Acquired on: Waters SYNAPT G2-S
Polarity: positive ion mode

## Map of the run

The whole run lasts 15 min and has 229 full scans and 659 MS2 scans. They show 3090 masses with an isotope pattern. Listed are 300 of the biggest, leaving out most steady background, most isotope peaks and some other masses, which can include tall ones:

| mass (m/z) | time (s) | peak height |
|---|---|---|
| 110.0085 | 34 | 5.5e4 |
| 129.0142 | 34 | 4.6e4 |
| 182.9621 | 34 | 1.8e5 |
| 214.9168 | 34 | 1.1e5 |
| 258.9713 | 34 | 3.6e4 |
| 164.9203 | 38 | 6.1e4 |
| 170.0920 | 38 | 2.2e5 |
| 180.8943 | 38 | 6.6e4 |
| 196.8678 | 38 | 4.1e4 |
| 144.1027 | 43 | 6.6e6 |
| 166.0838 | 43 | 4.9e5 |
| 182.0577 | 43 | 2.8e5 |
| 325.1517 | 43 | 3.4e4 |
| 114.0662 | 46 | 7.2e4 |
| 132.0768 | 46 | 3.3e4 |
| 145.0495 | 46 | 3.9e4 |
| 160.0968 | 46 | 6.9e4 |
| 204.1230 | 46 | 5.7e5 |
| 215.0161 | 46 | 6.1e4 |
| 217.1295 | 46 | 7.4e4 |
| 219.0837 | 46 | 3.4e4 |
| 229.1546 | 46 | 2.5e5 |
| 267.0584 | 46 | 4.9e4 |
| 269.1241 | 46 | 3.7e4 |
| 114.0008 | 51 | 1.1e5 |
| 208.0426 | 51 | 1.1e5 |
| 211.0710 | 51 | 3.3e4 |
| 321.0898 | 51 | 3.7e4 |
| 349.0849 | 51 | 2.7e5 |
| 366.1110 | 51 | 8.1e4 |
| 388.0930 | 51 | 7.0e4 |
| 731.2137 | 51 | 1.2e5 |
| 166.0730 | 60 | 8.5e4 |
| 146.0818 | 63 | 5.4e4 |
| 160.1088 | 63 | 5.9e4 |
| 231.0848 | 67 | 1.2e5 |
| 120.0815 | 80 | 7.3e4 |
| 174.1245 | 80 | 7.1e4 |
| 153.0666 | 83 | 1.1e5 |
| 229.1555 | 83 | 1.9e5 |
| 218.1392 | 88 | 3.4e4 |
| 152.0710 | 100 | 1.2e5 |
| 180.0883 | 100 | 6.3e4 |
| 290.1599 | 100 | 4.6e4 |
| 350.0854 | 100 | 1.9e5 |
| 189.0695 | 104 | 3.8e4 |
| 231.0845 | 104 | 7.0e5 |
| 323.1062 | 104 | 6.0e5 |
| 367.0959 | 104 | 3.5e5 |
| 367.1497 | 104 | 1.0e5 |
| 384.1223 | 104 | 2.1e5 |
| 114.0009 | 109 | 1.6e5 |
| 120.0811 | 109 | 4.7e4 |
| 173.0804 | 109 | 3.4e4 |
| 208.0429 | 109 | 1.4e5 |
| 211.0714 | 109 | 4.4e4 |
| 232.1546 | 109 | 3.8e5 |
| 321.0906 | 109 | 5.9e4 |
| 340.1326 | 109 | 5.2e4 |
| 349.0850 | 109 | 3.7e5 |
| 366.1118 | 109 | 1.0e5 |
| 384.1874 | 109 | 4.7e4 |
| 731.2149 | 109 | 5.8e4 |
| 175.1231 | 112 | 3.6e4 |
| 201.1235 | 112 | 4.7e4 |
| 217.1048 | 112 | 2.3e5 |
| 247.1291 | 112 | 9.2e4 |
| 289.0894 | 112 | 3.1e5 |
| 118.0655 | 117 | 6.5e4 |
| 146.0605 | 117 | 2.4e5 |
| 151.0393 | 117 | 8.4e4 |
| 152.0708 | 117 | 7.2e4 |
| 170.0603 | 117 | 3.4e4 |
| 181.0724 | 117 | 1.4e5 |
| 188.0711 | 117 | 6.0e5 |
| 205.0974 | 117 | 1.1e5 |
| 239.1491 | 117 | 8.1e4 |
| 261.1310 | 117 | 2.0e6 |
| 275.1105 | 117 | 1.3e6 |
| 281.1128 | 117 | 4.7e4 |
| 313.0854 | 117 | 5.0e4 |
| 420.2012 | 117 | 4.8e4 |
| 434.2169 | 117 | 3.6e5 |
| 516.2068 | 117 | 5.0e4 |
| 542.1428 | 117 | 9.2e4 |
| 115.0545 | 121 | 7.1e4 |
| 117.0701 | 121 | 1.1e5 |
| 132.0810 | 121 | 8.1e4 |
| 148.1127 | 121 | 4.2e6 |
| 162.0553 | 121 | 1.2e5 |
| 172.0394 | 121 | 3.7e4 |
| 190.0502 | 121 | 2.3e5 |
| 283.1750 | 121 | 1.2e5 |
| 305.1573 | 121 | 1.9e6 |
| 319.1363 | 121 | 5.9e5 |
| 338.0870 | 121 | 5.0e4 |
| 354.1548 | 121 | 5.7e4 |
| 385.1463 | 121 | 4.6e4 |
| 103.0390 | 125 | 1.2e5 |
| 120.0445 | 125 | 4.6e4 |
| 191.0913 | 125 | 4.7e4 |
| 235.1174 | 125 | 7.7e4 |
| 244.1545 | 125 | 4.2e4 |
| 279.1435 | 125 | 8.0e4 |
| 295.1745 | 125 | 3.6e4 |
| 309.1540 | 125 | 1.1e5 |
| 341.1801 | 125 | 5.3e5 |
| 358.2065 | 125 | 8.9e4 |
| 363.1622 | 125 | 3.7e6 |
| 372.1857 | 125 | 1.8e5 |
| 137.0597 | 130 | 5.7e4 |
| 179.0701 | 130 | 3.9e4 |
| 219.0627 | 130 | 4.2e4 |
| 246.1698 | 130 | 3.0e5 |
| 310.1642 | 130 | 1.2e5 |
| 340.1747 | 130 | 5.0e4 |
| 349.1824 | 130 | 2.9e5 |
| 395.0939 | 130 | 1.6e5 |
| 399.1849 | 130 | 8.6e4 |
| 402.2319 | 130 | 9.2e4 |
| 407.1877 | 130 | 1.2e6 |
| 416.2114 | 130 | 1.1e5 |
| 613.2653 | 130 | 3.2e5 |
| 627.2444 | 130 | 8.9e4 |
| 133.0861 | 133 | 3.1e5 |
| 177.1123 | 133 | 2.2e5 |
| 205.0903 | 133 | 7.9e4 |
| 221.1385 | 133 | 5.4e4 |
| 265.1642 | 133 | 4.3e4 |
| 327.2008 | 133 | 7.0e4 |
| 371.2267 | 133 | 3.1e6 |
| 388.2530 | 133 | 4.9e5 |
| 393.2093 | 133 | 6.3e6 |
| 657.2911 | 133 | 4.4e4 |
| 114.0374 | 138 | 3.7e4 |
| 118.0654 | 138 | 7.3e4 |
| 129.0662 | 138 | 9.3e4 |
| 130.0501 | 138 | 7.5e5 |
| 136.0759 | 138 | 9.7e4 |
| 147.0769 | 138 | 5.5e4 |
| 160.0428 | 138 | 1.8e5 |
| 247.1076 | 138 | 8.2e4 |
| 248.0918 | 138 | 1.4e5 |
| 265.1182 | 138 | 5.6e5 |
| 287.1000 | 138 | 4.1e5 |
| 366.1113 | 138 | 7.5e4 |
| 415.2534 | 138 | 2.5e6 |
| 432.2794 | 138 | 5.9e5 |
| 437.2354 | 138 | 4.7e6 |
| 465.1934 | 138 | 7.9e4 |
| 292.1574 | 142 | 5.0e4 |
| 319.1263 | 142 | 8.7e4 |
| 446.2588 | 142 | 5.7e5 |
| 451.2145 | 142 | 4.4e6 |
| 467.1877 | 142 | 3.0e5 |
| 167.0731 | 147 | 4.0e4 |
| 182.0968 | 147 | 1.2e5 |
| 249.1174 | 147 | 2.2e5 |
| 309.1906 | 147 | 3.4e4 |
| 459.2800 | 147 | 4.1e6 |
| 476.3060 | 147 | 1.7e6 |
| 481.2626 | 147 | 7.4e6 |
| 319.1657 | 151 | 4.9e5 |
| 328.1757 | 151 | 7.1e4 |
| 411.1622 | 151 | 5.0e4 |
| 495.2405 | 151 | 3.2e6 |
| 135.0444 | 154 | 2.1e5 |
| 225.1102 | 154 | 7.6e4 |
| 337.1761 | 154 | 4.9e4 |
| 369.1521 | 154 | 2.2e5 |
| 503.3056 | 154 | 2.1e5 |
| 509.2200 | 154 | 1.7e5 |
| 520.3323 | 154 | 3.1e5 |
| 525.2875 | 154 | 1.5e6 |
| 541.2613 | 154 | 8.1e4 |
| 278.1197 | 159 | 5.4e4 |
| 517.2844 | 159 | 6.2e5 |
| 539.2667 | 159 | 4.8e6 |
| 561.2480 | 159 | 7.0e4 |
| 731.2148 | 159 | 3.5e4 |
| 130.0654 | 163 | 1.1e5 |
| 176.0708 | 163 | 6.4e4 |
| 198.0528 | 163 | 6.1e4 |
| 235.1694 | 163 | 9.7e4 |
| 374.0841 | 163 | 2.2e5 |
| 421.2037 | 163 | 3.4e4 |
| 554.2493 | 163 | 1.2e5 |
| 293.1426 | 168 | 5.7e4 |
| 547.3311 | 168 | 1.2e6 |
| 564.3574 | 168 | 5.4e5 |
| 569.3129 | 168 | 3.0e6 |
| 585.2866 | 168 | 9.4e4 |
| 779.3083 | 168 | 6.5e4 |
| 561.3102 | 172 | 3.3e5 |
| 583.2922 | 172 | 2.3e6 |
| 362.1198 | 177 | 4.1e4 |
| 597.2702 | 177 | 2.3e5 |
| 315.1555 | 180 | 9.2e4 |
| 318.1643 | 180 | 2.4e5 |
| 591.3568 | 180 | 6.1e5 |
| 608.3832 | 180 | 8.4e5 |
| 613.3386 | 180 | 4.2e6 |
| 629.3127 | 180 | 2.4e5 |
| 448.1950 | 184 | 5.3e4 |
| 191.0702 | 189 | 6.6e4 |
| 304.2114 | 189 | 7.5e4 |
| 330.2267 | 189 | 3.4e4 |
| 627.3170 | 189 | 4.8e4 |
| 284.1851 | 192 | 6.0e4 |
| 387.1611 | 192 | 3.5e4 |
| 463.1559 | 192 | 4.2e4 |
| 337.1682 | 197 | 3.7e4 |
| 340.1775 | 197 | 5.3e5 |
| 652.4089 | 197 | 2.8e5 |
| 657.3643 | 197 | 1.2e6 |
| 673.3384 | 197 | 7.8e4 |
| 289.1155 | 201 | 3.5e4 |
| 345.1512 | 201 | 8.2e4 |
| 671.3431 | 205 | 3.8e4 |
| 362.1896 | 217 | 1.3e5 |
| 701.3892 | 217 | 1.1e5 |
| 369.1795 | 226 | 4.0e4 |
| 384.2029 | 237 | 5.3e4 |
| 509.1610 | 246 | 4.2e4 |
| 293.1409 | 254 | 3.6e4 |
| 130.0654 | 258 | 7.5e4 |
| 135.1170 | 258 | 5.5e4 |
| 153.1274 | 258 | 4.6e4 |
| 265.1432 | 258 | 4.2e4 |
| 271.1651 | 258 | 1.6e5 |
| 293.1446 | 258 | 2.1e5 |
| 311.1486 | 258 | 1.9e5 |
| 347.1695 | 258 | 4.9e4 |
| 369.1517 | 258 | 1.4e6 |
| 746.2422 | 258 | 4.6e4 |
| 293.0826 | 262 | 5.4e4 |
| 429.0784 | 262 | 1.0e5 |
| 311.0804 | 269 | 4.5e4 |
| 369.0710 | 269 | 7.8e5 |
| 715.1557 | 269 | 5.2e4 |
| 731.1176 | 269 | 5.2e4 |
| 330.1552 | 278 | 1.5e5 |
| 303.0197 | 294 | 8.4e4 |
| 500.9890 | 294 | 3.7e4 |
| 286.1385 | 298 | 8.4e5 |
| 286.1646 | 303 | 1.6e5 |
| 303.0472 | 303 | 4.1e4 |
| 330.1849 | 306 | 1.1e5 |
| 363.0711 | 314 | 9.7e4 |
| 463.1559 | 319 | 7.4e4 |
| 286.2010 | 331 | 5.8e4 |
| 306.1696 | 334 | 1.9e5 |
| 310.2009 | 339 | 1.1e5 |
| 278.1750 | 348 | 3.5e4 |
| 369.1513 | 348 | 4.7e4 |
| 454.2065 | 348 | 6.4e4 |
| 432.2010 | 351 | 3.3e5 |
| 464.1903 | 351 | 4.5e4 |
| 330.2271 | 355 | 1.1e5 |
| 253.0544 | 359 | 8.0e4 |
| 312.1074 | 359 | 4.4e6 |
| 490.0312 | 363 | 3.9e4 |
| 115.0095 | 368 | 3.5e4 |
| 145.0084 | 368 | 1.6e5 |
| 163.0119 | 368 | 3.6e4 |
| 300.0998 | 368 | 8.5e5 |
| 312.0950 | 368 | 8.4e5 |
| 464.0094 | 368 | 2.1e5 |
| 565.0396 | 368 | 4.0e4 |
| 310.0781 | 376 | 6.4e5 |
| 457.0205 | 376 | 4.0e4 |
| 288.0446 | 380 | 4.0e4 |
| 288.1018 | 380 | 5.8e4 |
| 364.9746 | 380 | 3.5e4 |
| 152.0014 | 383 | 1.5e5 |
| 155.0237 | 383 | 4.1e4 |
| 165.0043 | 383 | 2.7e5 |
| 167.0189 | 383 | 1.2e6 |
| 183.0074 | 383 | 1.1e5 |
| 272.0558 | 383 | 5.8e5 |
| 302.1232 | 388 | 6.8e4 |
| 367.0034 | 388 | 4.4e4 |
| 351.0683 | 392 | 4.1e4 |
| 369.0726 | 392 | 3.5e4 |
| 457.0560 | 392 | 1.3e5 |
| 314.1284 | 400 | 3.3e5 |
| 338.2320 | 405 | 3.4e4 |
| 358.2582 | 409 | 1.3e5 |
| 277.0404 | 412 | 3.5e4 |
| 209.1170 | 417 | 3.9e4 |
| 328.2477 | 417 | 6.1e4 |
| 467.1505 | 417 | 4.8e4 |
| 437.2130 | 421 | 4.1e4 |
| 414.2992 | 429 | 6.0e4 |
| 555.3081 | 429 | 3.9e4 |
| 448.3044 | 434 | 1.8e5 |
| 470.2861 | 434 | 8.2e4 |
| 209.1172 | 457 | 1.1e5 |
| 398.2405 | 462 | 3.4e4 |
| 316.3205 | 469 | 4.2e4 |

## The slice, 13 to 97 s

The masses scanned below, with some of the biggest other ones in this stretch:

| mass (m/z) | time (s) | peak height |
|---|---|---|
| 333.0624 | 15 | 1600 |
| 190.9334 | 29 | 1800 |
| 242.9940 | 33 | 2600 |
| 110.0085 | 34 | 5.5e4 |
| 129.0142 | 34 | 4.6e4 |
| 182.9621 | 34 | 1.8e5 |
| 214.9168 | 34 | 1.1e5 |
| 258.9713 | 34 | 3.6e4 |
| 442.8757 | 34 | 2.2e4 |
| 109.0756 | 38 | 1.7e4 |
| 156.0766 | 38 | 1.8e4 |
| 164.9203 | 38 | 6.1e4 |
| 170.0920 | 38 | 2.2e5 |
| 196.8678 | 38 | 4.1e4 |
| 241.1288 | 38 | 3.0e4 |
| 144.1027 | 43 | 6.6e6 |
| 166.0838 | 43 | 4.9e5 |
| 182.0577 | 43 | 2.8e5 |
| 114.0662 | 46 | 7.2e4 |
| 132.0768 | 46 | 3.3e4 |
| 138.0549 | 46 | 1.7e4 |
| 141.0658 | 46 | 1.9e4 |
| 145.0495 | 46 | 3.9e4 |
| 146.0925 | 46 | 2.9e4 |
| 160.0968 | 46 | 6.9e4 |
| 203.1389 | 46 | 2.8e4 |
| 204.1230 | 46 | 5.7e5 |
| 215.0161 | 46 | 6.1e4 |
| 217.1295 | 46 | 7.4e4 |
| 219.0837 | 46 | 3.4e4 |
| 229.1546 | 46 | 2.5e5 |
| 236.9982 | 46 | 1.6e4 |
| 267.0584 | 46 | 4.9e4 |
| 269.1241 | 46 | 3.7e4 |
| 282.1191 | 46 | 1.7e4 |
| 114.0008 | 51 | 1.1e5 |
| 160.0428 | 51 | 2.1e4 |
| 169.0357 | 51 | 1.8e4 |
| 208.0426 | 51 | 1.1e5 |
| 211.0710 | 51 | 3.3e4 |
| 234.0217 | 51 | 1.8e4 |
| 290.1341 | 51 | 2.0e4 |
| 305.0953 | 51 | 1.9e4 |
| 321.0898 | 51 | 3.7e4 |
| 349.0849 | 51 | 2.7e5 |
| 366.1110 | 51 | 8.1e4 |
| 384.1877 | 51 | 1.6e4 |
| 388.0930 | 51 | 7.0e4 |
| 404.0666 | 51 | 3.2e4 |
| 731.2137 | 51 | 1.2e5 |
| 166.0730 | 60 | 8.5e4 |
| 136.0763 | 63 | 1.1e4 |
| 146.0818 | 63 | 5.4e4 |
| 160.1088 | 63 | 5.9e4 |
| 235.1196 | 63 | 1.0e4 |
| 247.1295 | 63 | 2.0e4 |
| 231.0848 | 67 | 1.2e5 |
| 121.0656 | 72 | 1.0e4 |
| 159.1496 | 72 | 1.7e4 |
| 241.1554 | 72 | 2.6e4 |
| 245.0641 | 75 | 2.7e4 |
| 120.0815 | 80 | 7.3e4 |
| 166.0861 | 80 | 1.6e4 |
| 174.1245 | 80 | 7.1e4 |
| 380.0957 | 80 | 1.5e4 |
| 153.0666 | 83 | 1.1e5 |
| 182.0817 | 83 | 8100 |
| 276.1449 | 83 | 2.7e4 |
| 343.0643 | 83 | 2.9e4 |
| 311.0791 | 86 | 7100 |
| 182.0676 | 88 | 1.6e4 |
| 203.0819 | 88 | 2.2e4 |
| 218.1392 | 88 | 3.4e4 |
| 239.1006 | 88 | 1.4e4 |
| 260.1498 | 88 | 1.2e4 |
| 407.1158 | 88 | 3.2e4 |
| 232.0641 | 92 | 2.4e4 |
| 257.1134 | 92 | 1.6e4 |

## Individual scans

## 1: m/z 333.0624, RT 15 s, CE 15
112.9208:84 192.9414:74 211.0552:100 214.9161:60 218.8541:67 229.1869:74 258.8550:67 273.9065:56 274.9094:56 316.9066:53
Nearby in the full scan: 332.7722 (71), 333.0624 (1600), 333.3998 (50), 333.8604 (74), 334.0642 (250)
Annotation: Ion formula probably C12H14N4NaO4S+. This ion alone may not settle the call. Some main peaks are unassigned, so the spectrum may be mixed.

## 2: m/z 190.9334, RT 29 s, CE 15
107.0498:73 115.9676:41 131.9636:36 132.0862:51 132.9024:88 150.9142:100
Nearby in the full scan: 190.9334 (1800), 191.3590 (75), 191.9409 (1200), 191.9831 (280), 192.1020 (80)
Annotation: Likely inorganic or metal-containing ion. A better scan would help confirm this.

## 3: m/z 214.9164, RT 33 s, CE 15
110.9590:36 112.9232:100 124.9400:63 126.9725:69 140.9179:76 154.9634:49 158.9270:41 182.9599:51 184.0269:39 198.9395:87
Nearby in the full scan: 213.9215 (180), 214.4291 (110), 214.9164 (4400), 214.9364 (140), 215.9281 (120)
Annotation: Likely inorganic or metal-containing ion. A better scan would help confirm this.

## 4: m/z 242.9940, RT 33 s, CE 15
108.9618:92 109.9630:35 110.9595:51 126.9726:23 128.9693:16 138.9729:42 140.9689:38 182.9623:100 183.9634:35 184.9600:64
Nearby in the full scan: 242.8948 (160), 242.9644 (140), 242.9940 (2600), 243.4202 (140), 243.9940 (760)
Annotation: Likely inorganic or metal-containing ion.

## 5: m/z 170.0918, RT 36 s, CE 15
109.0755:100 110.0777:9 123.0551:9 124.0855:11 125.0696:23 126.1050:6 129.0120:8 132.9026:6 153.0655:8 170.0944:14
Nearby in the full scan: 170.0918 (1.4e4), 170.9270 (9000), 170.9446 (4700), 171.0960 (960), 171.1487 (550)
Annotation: Mass differences fit CH3NO to 125.0696, CH2O2 to 124.0855. Composition C7H12N3O2+; not identified further. A better scan would help confirm this.
Ranked candidates for C7H11N3O2 [M+H]+: Ipronidazole, CC(C)c1ncc([N+](=O)[O-])n1C (0.05); 1-Methyl-L-histidine, Cn1cnc(CC(N)C(=O)O)c1 (0.05); 3-methylhistidine, Cn1cncc1CC(N)C(=O)O (0.04); other (0.86)

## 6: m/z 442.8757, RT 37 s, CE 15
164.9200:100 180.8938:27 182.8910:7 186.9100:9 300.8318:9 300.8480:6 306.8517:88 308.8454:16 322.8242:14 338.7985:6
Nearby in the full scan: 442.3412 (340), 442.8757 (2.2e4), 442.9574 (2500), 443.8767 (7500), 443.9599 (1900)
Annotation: Likely inorganic or metal-containing ion.

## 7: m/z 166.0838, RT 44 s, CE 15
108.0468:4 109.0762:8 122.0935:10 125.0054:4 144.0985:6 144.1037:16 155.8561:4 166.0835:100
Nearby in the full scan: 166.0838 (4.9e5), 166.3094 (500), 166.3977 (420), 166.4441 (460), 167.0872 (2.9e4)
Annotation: Mass differences fit CO2 to 122.0935. Ion formula probably C7H13NNaO2+. A better scan would help confirm this.

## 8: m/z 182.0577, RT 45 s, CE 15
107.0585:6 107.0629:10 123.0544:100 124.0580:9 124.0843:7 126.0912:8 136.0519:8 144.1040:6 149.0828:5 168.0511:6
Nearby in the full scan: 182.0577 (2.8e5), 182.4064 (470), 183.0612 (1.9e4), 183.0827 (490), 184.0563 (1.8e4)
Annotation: Elutes with scan 7, and together they fit one molecule, C7H13NO2, as [M+Na]+ there and [M+K]+ here. So this ion is probably C7H13KNO2+.

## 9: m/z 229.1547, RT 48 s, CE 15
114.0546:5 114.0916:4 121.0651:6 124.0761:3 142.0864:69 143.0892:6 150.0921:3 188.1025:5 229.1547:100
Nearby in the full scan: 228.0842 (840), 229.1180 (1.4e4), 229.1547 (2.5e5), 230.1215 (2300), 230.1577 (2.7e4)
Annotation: [M]+ of C11H21N2O3; best candidate, uncertain: Tmap, CC(C(=O)N1CCCC1C(=O)[O-])[N+](C)(C)C.
Ranked candidates: Tmap, CC(C(=O)N1CCCC1C(=O)[O-])[N+](C)(C)C as [M]+ (0.67); C[N+](C)(C)CCC(=O)N1CCCC1C(=O)O as [M]+ (in silico) (0.03); other (0.30)

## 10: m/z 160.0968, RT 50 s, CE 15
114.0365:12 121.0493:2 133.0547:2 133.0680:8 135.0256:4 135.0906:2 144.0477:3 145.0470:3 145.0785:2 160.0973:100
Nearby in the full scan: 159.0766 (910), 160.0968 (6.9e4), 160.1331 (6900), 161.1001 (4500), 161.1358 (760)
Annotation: Ion formula probably C7H14NO3+. A better scan would help confirm this.

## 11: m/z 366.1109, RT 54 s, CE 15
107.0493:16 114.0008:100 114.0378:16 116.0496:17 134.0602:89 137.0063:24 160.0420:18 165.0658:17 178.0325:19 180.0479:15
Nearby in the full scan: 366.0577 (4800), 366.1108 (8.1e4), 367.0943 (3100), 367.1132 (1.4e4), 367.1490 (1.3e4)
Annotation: [M+H]+ of C16H19N3O5S. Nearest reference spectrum Amoxicillin, CC1(C)SC2C(NC(=O)C(N)c3ccc(O)cc3)C(=O)N2C1C(=O)O; the fit is partial, so an isomer is as likely.

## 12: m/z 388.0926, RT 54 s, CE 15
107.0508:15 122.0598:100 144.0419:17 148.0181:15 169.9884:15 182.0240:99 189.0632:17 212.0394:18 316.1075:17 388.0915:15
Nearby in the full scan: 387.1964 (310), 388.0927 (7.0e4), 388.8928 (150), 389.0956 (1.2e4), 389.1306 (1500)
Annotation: Elutes with scan 11, and the two masses fit one molecule, C16H19N3O5S, as [M+H]+ there and [M+Na]+ here. Tentatively Amoxicillin, CC1(C)SC2C(NC(=O)C(N)c3ccc(O)cc3)C(=O)N2C1C(=O)O or a related isomer (C16H19N3O5S, [M+Na]+).

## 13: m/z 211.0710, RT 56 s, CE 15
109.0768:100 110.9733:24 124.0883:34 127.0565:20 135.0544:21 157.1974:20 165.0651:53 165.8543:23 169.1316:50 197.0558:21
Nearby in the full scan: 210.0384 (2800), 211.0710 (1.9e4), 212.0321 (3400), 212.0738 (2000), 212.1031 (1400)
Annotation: Mass differences fit CH2O2 to 165.0651. Ion formula probably C9H11N2O4+. Some main peaks are unassigned, so the spectrum may be mixed.

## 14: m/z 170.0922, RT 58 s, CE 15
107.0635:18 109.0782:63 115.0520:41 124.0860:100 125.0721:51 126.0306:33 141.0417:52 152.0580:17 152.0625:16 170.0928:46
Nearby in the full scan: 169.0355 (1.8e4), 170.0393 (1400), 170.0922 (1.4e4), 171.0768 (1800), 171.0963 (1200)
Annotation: Mass differences fit CH3NO to 125.0721, CH2O2 to 124.0860. C7H12N3O2+; most likely C7H11N3O2 as [M+H]+. No structure assigned.

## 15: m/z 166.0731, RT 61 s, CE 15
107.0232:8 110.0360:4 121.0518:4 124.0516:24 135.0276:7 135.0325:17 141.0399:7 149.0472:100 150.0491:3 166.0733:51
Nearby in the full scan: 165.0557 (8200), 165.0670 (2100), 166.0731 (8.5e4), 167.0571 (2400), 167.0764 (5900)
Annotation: Mass differences fit NH3 to 149.0472. C6H8N5O+; most likely C6H7N5O as [M+H]+. No structure assigned. Likely class: Imidazopyrimidines. A better scan would help confirm this.
Ranked candidates for C6H7N5O [M+H]+: 7-MeG, Cn1cnc2nc(N)nc(O)c21 (0.31); 1-Methylguanine, Cn1c(N)nc2nc[nH]c2c1=O (0.05); other (0.64)

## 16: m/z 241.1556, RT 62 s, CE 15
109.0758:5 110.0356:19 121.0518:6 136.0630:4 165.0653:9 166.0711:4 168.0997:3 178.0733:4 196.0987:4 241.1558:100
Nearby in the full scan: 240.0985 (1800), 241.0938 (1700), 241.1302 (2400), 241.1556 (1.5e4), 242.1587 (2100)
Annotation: Mass differences fit C2H7N to 196.0987. Composition C12H21N2O3+; not identified further. A better scan would help confirm this.

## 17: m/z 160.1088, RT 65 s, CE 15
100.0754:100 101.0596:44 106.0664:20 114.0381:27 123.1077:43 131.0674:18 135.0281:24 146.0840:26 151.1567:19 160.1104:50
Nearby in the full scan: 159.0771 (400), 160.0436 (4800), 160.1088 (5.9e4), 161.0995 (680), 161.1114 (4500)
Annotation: No confident formula. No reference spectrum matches.

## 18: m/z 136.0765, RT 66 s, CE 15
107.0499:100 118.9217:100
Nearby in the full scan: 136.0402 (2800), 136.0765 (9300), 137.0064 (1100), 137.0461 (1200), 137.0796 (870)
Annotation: Composition C8H10NO+; not identified further. A better scan would help confirm this.

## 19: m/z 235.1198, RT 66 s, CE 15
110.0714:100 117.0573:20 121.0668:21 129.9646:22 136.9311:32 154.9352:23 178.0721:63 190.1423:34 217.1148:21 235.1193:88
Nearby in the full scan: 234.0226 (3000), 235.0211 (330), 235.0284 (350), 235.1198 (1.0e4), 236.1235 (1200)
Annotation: Composition C11H15N4O2+; not identified further. A better scan would help confirm this. Some main peaks are unassigned, so the spectrum may be mixed.

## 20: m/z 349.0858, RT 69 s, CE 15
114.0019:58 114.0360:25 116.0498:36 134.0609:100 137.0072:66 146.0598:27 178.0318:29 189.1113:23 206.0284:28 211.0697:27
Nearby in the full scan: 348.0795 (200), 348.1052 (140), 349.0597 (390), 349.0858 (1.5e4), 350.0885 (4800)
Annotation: C16H17N2O5S+; most likely C16H16N2O5S as [M+H]+. No structure assigned. A better scan would help confirm this.

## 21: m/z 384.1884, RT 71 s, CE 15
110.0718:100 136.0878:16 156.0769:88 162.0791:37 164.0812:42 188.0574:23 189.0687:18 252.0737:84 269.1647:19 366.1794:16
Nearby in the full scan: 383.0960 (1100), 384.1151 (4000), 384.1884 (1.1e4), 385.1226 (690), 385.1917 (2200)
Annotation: Mass differences fit H2O to 366.1794. Ion formula probably C16H26N5O6+.

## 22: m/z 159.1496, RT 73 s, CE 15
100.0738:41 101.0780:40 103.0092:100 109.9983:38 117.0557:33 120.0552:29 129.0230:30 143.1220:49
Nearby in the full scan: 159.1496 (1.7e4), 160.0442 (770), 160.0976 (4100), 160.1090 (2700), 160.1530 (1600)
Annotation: Ion formula probably C8H19N2O+. A better scan would help confirm this. Some main peaks are unassigned, so the spectrum may be mixed.

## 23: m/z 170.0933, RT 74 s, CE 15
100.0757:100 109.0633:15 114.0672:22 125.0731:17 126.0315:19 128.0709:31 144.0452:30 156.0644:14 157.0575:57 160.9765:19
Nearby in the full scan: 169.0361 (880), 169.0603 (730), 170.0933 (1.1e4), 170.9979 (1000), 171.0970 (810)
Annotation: Mass differences fit CH3NO to 125.0731. Composition C7H12N3O2+; not identified further. A better scan would help confirm this. Some main peaks are unassigned, so the spectrum may be mixed.

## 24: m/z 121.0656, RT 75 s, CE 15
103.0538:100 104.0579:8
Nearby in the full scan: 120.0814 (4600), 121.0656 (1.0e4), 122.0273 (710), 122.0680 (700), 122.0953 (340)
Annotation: Ion formula probably C8H9O+.

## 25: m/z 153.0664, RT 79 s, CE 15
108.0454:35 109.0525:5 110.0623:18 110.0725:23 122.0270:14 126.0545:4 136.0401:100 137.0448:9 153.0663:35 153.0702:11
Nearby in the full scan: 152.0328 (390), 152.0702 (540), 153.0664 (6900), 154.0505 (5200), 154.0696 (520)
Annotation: Mass differences fit NH3 to 136.0401, CH3NO to 108.0454. Composition C7H9N2O2+; not identified further. A better scan would help confirm this.

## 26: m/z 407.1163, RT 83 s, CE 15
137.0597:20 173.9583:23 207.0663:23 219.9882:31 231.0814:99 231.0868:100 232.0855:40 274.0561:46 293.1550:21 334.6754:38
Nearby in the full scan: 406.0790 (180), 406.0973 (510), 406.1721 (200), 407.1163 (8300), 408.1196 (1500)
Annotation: Mass differences fit C6H8O6 to 231.0868. Ion formula probably C14H24NaO12+. A better scan would help confirm this. Some main peaks are unassigned, so the spectrum may be mixed.

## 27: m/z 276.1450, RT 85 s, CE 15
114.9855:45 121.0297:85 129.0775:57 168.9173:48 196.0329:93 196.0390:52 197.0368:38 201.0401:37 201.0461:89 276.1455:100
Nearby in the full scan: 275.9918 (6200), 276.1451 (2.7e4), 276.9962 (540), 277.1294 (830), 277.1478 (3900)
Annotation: No confident formula. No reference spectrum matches.

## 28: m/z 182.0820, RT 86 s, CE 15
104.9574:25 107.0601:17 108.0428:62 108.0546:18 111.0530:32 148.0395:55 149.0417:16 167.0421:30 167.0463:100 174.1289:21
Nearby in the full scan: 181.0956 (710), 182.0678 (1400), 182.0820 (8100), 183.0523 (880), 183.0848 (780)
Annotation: Ion formula probably C9H12NO3+. Some main peaks are unassigned, so the spectrum may be mixed.

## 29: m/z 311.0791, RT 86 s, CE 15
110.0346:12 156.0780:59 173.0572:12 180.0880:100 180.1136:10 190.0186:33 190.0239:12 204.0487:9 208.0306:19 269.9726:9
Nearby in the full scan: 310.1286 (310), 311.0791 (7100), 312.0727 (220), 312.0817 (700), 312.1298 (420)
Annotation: [M+H]+ of C12H14N4O4S; best candidate, uncertain: Sulfadimethoxine, COc1cc(NS(=O)(=O)c2ccc(N)cc2)nc(OC)n1. A better scan would help confirm this.
Ranked candidates for C12H14N4O4S [M+H]+: Sulfadimethoxine, COc1cc(NS(=O)(=O)c2ccc(N)cc2)nc(OC)n1 (0.66); sulphamoprine, COc1cc(OC)nc(NS(=O)(=O)c2ccc(N)cc2)n1 (0.12); Sulfadoxine, COc1ncnc(NS(=O)(=O)c2ccc(N)cc2)c1OC (0.05); other (0.17)

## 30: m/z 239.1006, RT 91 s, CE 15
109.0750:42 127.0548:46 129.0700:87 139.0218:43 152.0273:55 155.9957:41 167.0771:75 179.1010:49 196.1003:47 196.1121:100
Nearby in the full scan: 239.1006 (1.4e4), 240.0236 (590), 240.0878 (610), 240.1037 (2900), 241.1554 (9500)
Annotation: Ion formula probably C11H15N2O4+. This ion alone may not settle the call. Some main peaks are unassigned, so the spectrum may be mixed.

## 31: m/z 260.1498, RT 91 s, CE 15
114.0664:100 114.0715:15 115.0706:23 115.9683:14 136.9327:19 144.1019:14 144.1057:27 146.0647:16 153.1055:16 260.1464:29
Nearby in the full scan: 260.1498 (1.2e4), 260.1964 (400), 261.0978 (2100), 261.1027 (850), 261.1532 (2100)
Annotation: Candidate ion formulas, none certain: C12H22NO5+, score 0.16. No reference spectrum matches.

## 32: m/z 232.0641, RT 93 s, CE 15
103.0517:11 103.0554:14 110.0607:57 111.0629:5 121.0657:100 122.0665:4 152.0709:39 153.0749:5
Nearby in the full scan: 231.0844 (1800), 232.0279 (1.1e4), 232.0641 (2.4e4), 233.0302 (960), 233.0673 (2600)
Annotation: [M+H]+ of C9H13NO4S; best candidate, uncertain: N-Methyltyramine sulfate, CNCCc1ccc(OS(=O)(=O)O)cc1. This spectrum alone may not be enough to confirm it.
Ranked candidates for C9H13NO4S [M+H]+: N-Methyltyramine sulfate, CNCCc1ccc(OS(=O)(=O)O)cc1 (0.60); other (0.40)

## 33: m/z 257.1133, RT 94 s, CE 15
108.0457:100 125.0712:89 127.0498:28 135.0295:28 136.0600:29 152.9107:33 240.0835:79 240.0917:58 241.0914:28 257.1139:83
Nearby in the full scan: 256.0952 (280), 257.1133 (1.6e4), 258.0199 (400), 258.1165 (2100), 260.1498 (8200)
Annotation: Mass differences fit C5H8O4 to 125.0712. Ion formula probably C11H17N2O5+.

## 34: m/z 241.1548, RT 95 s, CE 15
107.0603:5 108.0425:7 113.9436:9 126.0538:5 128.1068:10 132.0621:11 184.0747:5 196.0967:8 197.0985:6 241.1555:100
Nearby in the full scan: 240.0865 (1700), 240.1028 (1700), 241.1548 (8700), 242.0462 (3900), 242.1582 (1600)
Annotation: Mass differences fit C2H7N to 196.0967. No confident formula. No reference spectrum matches.

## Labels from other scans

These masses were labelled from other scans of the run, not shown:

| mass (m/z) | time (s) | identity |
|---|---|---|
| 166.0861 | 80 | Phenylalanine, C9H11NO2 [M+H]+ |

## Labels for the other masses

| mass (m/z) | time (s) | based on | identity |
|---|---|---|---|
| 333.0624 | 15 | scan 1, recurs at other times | tentatively C12H14N4NaO4S+ (the spectrum may be mixed) (perhaps background, or a peak's tail) |
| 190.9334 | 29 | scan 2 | probably an inorganic or metal-containing ion |
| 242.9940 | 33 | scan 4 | probably an inorganic or metal-containing ion |
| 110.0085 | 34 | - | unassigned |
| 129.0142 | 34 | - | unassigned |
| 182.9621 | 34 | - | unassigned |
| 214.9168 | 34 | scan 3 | probably an inorganic or metal-containing ion |
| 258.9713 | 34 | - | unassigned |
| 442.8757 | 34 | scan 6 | probably an inorganic or metal-containing ion |
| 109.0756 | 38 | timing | probably an in-source fragment of the molecule that gives 170.0920 (C7H11N3O2) |
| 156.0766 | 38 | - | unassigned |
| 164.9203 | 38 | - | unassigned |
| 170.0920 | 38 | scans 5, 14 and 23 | probably C7H11N3O2 [M+H]+ |
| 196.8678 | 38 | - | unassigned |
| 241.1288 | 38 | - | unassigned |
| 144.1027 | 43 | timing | probably [M+H]+ of the molecule that gives 166.0838 (tentatively C7H13NO2) |
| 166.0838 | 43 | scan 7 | tentatively C7H13NNaO2+, which with 144.1027 and 182.0577 fits [M+Na]+ of C7H13NO2 |
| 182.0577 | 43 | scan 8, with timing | probably [M+K]+ of the molecule that gives 166.0838 (tentatively C7H13NO2) |
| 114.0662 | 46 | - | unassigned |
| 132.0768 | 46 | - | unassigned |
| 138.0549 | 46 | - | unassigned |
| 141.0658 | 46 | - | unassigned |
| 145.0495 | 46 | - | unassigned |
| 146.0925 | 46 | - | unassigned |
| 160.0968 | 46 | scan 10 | tentatively C7H14NO3+ |
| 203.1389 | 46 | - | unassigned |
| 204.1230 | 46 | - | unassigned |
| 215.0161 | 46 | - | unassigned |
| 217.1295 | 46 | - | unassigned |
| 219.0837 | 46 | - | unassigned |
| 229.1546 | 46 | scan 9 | tentatively Tmap, C11H21N2O3 [M]+ |
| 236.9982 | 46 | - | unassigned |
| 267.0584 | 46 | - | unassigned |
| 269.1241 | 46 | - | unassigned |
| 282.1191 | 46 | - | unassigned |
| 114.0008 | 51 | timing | probably an in-source fragment of the molecule that gives 366.1110 (tentatively Amoxicillin or an isomer) |
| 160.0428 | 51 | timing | probably an in-source fragment of the molecule that gives 366.1110 (tentatively Amoxicillin or an isomer) |
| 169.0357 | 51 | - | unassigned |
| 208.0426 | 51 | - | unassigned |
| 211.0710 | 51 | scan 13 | tentatively C9H11N2O4+ (the spectrum may be mixed) |
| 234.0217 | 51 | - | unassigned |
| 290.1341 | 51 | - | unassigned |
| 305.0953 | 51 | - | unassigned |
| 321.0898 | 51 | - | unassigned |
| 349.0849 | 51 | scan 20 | probably C16H16N2O5S [M+H]+ |
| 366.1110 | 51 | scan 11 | tentatively Amoxicillin or an isomer, C16H19N3O5S [M+H]+ |
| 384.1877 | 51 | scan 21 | tentatively C16H26N5O6+ |
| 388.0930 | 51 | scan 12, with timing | probably [M+Na]+ of the molecule that gives 366.1110 (tentatively Amoxicillin or an isomer) |
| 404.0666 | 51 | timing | probably [M+K]+ of the molecule that gives 366.1110 (tentatively Amoxicillin or an isomer) |
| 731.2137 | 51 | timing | probably [2M+H]+ of the molecule that gives 366.1110 (tentatively Amoxicillin or an isomer) |
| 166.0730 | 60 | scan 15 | probably C6H7N5O [M+H]+ |
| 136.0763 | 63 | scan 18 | probably C8H10NO+ |
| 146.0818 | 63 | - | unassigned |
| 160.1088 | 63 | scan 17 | unassigned |
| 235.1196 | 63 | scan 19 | probably C11H15N4O2+ (the spectrum may be mixed) |
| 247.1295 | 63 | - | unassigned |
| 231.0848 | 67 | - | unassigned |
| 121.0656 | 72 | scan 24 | tentatively C8H9O+ |
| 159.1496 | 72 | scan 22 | tentatively C8H19N2O+ (the spectrum may be mixed) |
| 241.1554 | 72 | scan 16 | probably C12H21N2O3+ |
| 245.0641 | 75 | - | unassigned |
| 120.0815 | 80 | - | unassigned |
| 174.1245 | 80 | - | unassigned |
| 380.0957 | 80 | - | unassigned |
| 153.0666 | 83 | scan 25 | probably C7H9N2O2+ |
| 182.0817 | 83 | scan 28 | tentatively C9H12NO3+ (the spectrum may be mixed) |
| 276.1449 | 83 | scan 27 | unassigned |
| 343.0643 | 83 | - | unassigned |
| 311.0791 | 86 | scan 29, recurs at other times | tentatively Sulfadimethoxine, C12H14N4O4S [M+H]+, often an added standard (perhaps background, or a peak's tail) |
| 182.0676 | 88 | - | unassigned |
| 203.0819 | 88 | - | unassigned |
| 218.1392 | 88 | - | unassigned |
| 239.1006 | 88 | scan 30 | tentatively C11H15N2O4+ (the spectrum may be mixed) |
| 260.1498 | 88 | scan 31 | unassigned |
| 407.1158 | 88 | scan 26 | tentatively C14H24NaO12+ (the spectrum may be mixed) |
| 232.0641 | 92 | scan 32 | tentatively N-Methyltyramine sulfate, C9H13NO4S [M+H]+ |
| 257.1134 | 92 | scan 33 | tentatively C11H17N2O5+ |

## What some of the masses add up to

- At 38 s, 2 masses probably come from one molecule, C7H11N3O2: 170.0920 [M+H]+ and 109.0756 fragment.
- At 43 s, 3 masses probably come from one molecule, C7H13NO2: 166.0838 [M+Na]+, 144.1027 [M+H]+ and 182.0577 [M+K]+.
- At 51 s, 6 masses probably come from one molecule, tentatively Amoxicillin or an isomer (C16H19N3O5S): 366.1110 [M+H]+, 388.0930 [M+Na]+, 404.0666 [M+K]+, 731.2137 [2M+H]+, 114.0008 fragment and 160.0428 fragment.